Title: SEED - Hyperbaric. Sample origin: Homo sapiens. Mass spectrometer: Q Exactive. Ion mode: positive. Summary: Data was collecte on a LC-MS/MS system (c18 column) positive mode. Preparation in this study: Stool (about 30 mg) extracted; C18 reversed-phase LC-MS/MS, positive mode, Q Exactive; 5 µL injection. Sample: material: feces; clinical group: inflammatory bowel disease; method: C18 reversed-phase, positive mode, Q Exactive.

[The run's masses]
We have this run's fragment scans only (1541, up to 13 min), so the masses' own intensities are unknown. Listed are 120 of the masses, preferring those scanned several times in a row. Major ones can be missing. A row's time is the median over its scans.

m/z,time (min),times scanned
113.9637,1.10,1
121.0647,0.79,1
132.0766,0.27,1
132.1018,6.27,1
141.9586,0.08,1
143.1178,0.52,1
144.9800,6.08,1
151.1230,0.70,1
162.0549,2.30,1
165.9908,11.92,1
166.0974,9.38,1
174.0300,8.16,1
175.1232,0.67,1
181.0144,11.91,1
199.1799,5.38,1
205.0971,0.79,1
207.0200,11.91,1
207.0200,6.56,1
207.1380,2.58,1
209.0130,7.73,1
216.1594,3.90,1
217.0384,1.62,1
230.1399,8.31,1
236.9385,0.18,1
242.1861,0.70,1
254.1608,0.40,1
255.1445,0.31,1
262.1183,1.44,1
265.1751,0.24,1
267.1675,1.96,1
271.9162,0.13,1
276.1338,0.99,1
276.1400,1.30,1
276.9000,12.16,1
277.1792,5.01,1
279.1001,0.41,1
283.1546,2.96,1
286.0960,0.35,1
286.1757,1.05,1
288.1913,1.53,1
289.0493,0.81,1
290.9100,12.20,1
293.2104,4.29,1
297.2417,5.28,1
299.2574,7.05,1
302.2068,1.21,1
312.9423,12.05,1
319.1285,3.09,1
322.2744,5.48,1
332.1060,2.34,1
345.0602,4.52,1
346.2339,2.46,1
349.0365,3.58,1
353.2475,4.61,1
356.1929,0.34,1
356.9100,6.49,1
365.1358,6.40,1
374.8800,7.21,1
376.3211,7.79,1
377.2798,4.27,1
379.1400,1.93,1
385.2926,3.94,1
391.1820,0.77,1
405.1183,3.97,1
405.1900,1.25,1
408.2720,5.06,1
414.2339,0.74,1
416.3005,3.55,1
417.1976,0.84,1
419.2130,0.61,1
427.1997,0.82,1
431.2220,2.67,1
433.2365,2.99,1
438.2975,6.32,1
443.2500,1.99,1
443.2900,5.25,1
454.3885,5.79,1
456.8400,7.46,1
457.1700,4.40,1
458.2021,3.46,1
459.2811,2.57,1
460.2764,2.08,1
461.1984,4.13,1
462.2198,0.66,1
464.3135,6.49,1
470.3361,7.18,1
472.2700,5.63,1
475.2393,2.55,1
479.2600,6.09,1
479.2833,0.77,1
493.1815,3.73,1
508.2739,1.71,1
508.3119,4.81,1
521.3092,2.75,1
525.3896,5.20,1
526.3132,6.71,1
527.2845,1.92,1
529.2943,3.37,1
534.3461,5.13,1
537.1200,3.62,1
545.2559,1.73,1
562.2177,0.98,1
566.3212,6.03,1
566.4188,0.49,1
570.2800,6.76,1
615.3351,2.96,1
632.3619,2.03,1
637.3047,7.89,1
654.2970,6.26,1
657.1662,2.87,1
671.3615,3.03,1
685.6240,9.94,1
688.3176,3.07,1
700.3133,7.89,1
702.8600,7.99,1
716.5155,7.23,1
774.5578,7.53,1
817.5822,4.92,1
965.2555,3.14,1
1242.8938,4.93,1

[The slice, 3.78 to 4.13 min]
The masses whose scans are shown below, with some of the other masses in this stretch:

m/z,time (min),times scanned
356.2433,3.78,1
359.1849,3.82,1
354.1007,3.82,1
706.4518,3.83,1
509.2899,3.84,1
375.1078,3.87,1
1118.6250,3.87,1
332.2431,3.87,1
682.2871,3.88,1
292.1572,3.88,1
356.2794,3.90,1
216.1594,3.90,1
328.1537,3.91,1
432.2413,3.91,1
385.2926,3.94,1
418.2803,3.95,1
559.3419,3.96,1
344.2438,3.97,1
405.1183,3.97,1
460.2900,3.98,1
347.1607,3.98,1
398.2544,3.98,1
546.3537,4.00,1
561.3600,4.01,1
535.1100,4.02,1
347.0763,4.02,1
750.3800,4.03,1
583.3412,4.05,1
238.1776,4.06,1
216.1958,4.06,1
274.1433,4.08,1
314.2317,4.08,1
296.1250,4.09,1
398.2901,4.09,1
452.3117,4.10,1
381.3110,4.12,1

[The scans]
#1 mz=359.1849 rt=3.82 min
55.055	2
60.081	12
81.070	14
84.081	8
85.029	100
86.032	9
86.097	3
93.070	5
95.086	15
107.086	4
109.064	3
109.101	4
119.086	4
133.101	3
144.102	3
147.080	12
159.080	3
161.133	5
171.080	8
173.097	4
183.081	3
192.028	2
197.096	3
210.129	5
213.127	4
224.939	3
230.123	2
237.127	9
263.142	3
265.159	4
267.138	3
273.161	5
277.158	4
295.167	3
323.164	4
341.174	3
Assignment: [M+H]+ of C21H26O5; best candidate, uncertain: prednisone, CC12C=CC(=O)C=C1CCC1C2C(=O)CC2(C)C1CCC2(O)C(=O)CO. Estimated probability 0.63.
Annotated peaks:
- 237.127: C17H17O+
- 213.127: C15H17O+
- 171.080: C12H11O+
- 161.133: C12H17+
- 147.080: C10H11O+
- 109.101: C8H13+
- 95.086: C7H11+
- 93.070: C7H9+
- 85.029: C4H5O2+
- 81.070: C6H9+
Ranked candidates for C21H26O5 [M+H]+:
- prednisone, CC12C=CC(=O)C=C1CCC1C2C(=O)CC2(C)C1CCC2(O)C(=O)CO, p=0.63
- CC12C=CC(=O)C=C1CCC1C2C(O)CC2(C)C1CC1OC12C(=O)CO, p=0.13
- other, p=0.24

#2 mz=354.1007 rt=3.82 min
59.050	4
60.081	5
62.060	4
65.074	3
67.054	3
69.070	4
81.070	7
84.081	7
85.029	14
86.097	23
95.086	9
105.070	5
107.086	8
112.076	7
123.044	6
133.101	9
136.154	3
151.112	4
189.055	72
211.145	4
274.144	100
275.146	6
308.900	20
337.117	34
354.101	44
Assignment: Likely formula C16H19NO6S ([M+H]+, ion C16H20NO6S+). Estimated probability 0.95.
Annotated peaks:
- 354.101: precursor
- 274.144: C16H20NO3+ (loss of SO3)
- 189.055: C11H9O3+
- 151.112: C10H15O+
- 133.101: C10H13+
- 123.044: C7H7O2+
- 112.076: C6H10NO+
- 107.086: C8H11+
- 105.070: C8H9+
- 95.086: C7H11+
- 86.097: C5H12N+
- 85.029: C4H5O2+
- 84.081: C5H10N+
- 81.070: C6H9+
- 69.070: C5H9+
- 60.081: C3H10N+
Ranked candidates for C16H19NO6S [M+H]+:
- O=C(C=CC=Cc1ccc(OS(=O)(=O)O)c(O)c1)N1CCCCC1 (in silico), p=0.06
- O=C(C=CC=Cc1ccc(O)c(OS(=O)(=O)O)c1)N1CCCCC1 (in silico), p=0.05
- other, p=0.89

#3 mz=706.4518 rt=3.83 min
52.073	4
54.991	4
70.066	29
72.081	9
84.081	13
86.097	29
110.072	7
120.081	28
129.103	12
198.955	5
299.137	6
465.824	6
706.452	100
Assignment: By mass alone: 129.103 C6H13N2O+, 120.081 C8H10N+, 110.072 C5H8N3+, 86.097 C5H12N+, 84.081 C5H10N+, 72.081 C4H10N+, 70.066 C4H8N+. Often a marker: 120.081 (phenylalanine immonium), 110.072 (histidine immonium), 86.097 (leucine or isoleucine immonium); isomers are possible. No confident formula. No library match.

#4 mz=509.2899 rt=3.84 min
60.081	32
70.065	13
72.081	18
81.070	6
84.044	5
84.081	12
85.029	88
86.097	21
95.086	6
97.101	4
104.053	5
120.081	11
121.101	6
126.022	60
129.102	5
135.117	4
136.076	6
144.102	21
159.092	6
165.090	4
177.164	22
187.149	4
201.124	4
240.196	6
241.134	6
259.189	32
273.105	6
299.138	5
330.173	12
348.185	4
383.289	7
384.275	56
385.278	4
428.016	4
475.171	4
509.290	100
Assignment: Likely formula C23H44N2O8S ([M+H]+, ion C23H45N2O8S+). Estimated probability 0.93.
Annotated peaks:
- 509.290: precursor
- 384.275: C21H38NO5+
- 383.289: C21H39N2O4+
- 348.185: C16H30NO5S+
- 330.173: C16H28NO4S+
- 273.105: C15H17N2OS+
- 241.134: C15H17N2O+
- 240.196: C14H26NO2+
- 201.124: C9H17N2O3+
- 177.164: C13H21+
- 165.090: C10H13O2+
- 159.092: C10H11N2+
- 144.102: C7H14NO2+
- 136.076: C8H10NO+
- 135.117: C10H15+
- 129.102: C6H13N2O+
- 126.022: C2H8NO3S+
- 121.101: C9H13+
- 120.081: C8H10N+
- 104.053: C4H10NS+
- 97.101: C7H13+
- 95.086: C7H11+
- 86.097: C5H12N+
- 85.029: C4H5O2+
- 84.081: C5H10N+
- 84.044: C4H6NO+
- 81.070: C6H9+
- 72.081: C4H10N+
- 70.065: C4H8N+
- 60.081: C3H10N+
Ranked candidates for C23H44N2O8S [M+H]+:
- C[N+](C)(C)CC(CC(=O)[O-])OC(=O)CCCCCCCCCCCCC(=O)NCCS(=O)(=O)O (in silico), p=0.22
- other, p=0.78

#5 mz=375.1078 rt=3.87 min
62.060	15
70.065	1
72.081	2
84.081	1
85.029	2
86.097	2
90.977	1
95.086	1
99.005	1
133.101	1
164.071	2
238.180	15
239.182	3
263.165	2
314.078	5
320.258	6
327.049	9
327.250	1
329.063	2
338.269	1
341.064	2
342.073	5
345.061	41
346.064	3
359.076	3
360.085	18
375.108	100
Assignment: Likely formula C19H18O8 ([M+H]+, ion C19H19O8+). Estimated probability 0.90.
Annotated peaks:
- 375.108: precursor
- 360.085: C18H16O8+•
- 359.076: C18H15O8+ (loss of CH4)
- 345.061: C17H13O8+ (loss of C2H6)
- 342.073: C18H14O7+•
- 327.049: C17H11O7+
- 314.078: C17H14O6+•
- 85.029: C4H5O2+
Ranked candidates for C19H18O8 [M+H]+:
- skullcapflavone II, COc1cccc(O)c1-c1cc(=O)c2c(O)c(OC)c(OC)c(OC)c2o1, p=0.07
- 4',5-Dihydroxy-3',5',7,8-tetramethoxyflavone, COc1cc(-c2cc(=O)c3c(O)cc(OC)c(OC)c3o2)cc(OC)c1O, p=0.04
- COc1ccc(O)cc1-c1cc(=O)c2c(O)c(OC)c(OC)c(OC)c2o1, p=0.04
- other, p=0.85

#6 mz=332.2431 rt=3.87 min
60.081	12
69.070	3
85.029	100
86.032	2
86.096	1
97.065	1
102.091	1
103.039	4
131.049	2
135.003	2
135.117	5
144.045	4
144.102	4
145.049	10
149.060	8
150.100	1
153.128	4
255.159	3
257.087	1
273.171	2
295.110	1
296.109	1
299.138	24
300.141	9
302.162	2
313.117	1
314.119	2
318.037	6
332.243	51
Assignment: acylcarnitine; CAR 10:0;O; C17H33NO5; [M+H]+.
Annotated peaks:
- 332.243: precursor
- 153.128: C10H17O+
- 149.060: C9H9O2+
- 145.049: C6H9O4+
- 135.117: C10H15+
- 103.039: C4H7O3+
- 85.029: C4H5O2+
- 60.081: C3H10N+

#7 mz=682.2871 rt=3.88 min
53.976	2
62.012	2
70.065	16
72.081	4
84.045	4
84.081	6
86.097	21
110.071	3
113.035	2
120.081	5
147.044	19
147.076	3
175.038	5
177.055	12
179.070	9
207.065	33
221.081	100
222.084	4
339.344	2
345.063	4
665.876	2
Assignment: By mass alone: 120.081 C8H10N+, 86.097 C5H12N+, 84.081 C5H10N+, 70.065 C4H8N+. Often a marker: 86.097 (leucine or isoleucine immonium), 70.065 (proline immonium); isomers are possible. No confident formula. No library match.

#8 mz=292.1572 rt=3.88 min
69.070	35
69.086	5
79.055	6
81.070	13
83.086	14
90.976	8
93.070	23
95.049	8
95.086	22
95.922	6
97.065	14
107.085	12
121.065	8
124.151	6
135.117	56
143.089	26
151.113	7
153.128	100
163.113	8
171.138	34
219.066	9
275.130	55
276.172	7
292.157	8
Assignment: Ion formula C13H26NO4S+; adduct and structure open. Estimated probability 0.99.
Annotated peaks:
- 292.157: precursor
- 171.138: C10H19O2+
- 153.128: C10H17O+
- 151.113: C10H15O+
- 143.089: C8H15S+
- 135.117: C10H15+
- 121.065: C8H9O+
- 107.085: C8H11+
- 97.065: C6H9O+
- 95.086: C7H11+
- 95.049: C6H7O+
- 93.070: C7H9+
- 83.086: C6H11+
- 81.070: C6H9+
- 79.055: C6H7+
- 69.070: C5H9+

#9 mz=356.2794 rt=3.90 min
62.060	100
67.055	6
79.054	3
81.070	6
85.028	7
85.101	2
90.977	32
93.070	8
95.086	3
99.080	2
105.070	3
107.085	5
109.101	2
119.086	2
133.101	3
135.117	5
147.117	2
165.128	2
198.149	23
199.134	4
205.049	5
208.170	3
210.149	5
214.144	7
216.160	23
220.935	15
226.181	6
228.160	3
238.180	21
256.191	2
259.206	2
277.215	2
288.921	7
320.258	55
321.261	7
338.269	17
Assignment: Tentatively the lipid NAE 18:2;O2 (C20H37NO4, [M+H]+). Estimated probability 0.57.
Annotated peaks:
- 338.269: C20H36NO3+ (loss of H2O)
- 320.258: C20H34NO2+ (loss of 2 H2O)
- 238.180: C14H24NO2+
- 226.181: C13H24NO2+
- 216.160: C11H22NO3+
- 214.144: C11H20NO3+
- 210.149: C12H20NO2+
- 199.134: C11H19O3+
- 198.149: C11H20NO2+
- 135.117: C10H15+
- 107.085: C8H11+
- 93.070: C7H9+
- 85.028: C4H5O2+
- 81.070: C6H9+
- 67.055: C5H7+
- 62.060: C2H8NO+

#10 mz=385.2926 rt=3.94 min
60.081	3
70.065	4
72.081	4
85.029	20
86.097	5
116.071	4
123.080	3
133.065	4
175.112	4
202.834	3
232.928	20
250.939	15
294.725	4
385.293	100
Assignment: By mass alone: 116.071 C5H10NO2+, 86.097 C5H12N+, 85.029 C4H5O2+, 72.081 C4H10N+, 70.065 C4H8N+, 60.081 C3H10N+. Often a marker: 86.097 (leucine or isoleucine immonium), 85.029 (the acylcarnitine marker), 70.065 (proline immonium); isomers are possible. No confident formula. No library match.

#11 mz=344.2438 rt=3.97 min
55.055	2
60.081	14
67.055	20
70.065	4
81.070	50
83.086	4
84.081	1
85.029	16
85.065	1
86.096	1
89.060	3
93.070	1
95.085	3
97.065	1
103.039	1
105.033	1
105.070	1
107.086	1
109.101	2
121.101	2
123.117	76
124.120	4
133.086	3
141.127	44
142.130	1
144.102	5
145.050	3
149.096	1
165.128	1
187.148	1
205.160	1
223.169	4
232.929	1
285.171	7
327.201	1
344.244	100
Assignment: Likely formula C18H33NO5 ([M+H]+, ion C18H34NO5+). Estimated probability 0.85.
Annotated peaks:
- 344.244: precursor
- 285.171: C15H25O5+ (loss of C3H9N)
- 223.169: C14H23O2+
- 144.102: C7H14NO2+
- 141.127: C9H17O+
- 123.117: C9H15+
- 95.085: C7H11+
- 85.029: C4H5O2+
- 83.086: C6H11+
- 81.070: C6H9+
- 70.065: C4H8N+
- 67.055: C5H7+
- 60.081: C3H10N+

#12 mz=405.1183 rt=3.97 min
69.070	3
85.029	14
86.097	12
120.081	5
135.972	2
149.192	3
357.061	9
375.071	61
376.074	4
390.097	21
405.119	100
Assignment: By mass alone: 120.081 C8H10N+, 86.097 C5H12N+, 85.029 C4H5O2+. Often a marker: 86.097 (leucine or isoleucine immonium); isomers are possible. Formula candidates: C21H17N4O5+ 0.08. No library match.

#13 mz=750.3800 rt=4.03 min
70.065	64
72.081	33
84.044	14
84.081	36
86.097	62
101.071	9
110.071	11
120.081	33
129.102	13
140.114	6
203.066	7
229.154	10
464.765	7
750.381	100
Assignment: By mass alone: 120.081 C8H10N+, 110.071 C5H8N3+, 101.071 C4H9N2O+, 86.097 C5H12N+, 84.081 C5H10N+, 84.044 C4H6NO+, 72.081 C4H10N+, 70.065 C4H8N+. Often a marker: 120.081 (phenylalanine immonium), 110.071 (histidine immonium), 86.097 (leucine or isoleucine immonium); isomers are possible. No confident formula. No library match.

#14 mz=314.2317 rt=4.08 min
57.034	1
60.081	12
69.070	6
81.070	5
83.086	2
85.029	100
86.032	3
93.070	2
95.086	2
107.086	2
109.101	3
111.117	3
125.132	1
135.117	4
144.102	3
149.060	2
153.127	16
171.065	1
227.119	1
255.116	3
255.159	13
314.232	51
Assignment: acylcarnitine; CAR 10:1; C17H31NO4; [M+H]+.
Annotated peaks:
- 314.232: precursor
- 255.159: C14H23O4+ (loss of C3H9N)
- 153.127: C10H17O+
- 85.029: C4H5O2+
- 81.070: C6H9+
- 69.070: C5H9+
- 60.081: C3H10N+

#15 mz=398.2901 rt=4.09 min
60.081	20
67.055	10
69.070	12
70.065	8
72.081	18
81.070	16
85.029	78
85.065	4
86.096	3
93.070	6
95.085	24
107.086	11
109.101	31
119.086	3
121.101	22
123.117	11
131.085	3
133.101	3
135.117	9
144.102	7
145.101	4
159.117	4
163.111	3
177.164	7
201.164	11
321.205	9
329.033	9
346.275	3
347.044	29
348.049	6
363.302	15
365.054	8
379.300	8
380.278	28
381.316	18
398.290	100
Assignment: Level 3: CAR 15:2;O | C22H39NO5 | [M+H]+.
Annotated peaks:
- 398.290: precursor
- 380.278: C22H38NO4+ (loss of H2O)
- 201.164: C15H21+
- 177.164: C13H21+
- 159.117: C12H15+
- 145.101: C11H13+
- 144.102: C7H14NO2+
- 135.117: C10H15+
- 123.117: C9H15+
- 121.101: C9H13+
- 109.101: C8H13+
- 107.086: C8H11+
- 95.085: C7H11+
- 93.070: C7H9+
- 85.065: C5H9O+
- 85.029: C4H5O2+
- 81.070: C6H9+
- 72.081: C4H10N+
- 70.065: C4H8N+
- 69.070: C5H9+
- 67.055: C5H7+
- 60.081: C3H10N+

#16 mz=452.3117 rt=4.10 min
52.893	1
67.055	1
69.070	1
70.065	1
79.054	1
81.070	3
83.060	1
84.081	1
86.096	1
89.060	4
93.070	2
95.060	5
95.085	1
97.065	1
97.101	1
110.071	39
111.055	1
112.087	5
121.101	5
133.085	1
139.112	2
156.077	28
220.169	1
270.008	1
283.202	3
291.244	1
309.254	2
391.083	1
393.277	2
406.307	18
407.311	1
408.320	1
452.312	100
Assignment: Likely formula C24H41N3O5 ([M+H]+, ion C24H42N3O5+). Estimated probability 0.91.
Annotated peaks:
- 452.312: precursor
- 406.307: C23H40N3O3+ (loss of CH2O2)
- 393.277: C22H37N2O4+ (loss of C2H5NO)
- 309.254: C18H33N2O2+
- 283.202: C15H27N2O3+
- 156.077: C6H10N3O2+
- 139.112: C9H15O+
- 121.101: C9H13+
- 112.087: C5H10N3+
- 110.071: C5H8N3+
- 95.060: C5H7N2+
- 93.070: C7H9+
- 81.070: C6H9+
Ranked candidates for C24H41N3O5 [M+H]+:
- O=C(O)CCCCCCCCCCCCCCCCC(=O)NC(Cc1cnc[nH]1)C(=O)O (in silico), p=0.12
- O=C(CCCCCCCC1OC1CCCCCCCCO)NC(Cc1cnc[nH]1)C(=O)O (in silico), p=0.04
- other, p=0.84

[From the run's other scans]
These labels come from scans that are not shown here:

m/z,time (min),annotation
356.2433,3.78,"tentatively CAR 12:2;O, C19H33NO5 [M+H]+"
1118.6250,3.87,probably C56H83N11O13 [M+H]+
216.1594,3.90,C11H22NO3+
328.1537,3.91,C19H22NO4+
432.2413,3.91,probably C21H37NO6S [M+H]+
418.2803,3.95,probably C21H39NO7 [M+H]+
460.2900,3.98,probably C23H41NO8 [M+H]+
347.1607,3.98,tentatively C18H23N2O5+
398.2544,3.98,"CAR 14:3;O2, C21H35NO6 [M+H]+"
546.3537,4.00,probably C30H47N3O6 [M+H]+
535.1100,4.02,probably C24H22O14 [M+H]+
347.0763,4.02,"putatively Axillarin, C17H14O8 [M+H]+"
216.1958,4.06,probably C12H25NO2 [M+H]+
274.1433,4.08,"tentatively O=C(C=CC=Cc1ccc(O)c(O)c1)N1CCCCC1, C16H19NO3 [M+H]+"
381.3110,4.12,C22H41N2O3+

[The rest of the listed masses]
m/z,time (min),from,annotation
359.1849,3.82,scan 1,"tentatively prednisone, C21H26O5 [M+H]+"
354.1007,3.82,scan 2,probably C16H19NO6S [M+H]+
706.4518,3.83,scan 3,unknown
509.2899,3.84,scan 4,probably C23H44N2O8S [M+H]+
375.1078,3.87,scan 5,probably C19H18O8 [M+H]+
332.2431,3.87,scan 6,"CAR 10:0;O, C17H33NO5 [M+H]+"
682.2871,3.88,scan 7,unknown
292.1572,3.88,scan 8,C13H26NO4S+
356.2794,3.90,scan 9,"tentatively NAE 18:2;O2, C20H37NO4 [M+H]+"
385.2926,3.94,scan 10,unknown
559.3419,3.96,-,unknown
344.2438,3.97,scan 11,probably C18H33NO5 [M+H]+
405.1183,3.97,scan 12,unknown
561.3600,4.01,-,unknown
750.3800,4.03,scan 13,unknown
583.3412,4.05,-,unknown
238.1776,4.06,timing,probably [M+Na]+ of the molecule that gives 216.1958 (C12H25NO2)
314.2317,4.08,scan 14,"CAR 10:1, C17H31NO4 [M+H]+"
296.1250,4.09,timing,probably [M+Na]+ of the molecule that gives 274.1433 (tentatively O=C(C=CC=Cc1ccc(O)c(O)c1)N1CCCCC1)
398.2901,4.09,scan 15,"CAR 15:2;O, C22H39NO5 [M+H]+"
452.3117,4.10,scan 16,probably C24H41N3O5 [M+H]+

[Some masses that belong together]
- At 4.06 min, 2 masses probably come from one molecule, C12H25NO2: 216.1958 [M+H]+ and 238.1776 [M+Na]+.
- At 4.08 min, 2 masses probably come from one molecule, tentatively O=C(C=CC=Cc1ccc(O)c(O)c1)N1CCCCC1 (C16H19NO3): 274.1433 [M+H]+ and 296.1250 [M+Na]+.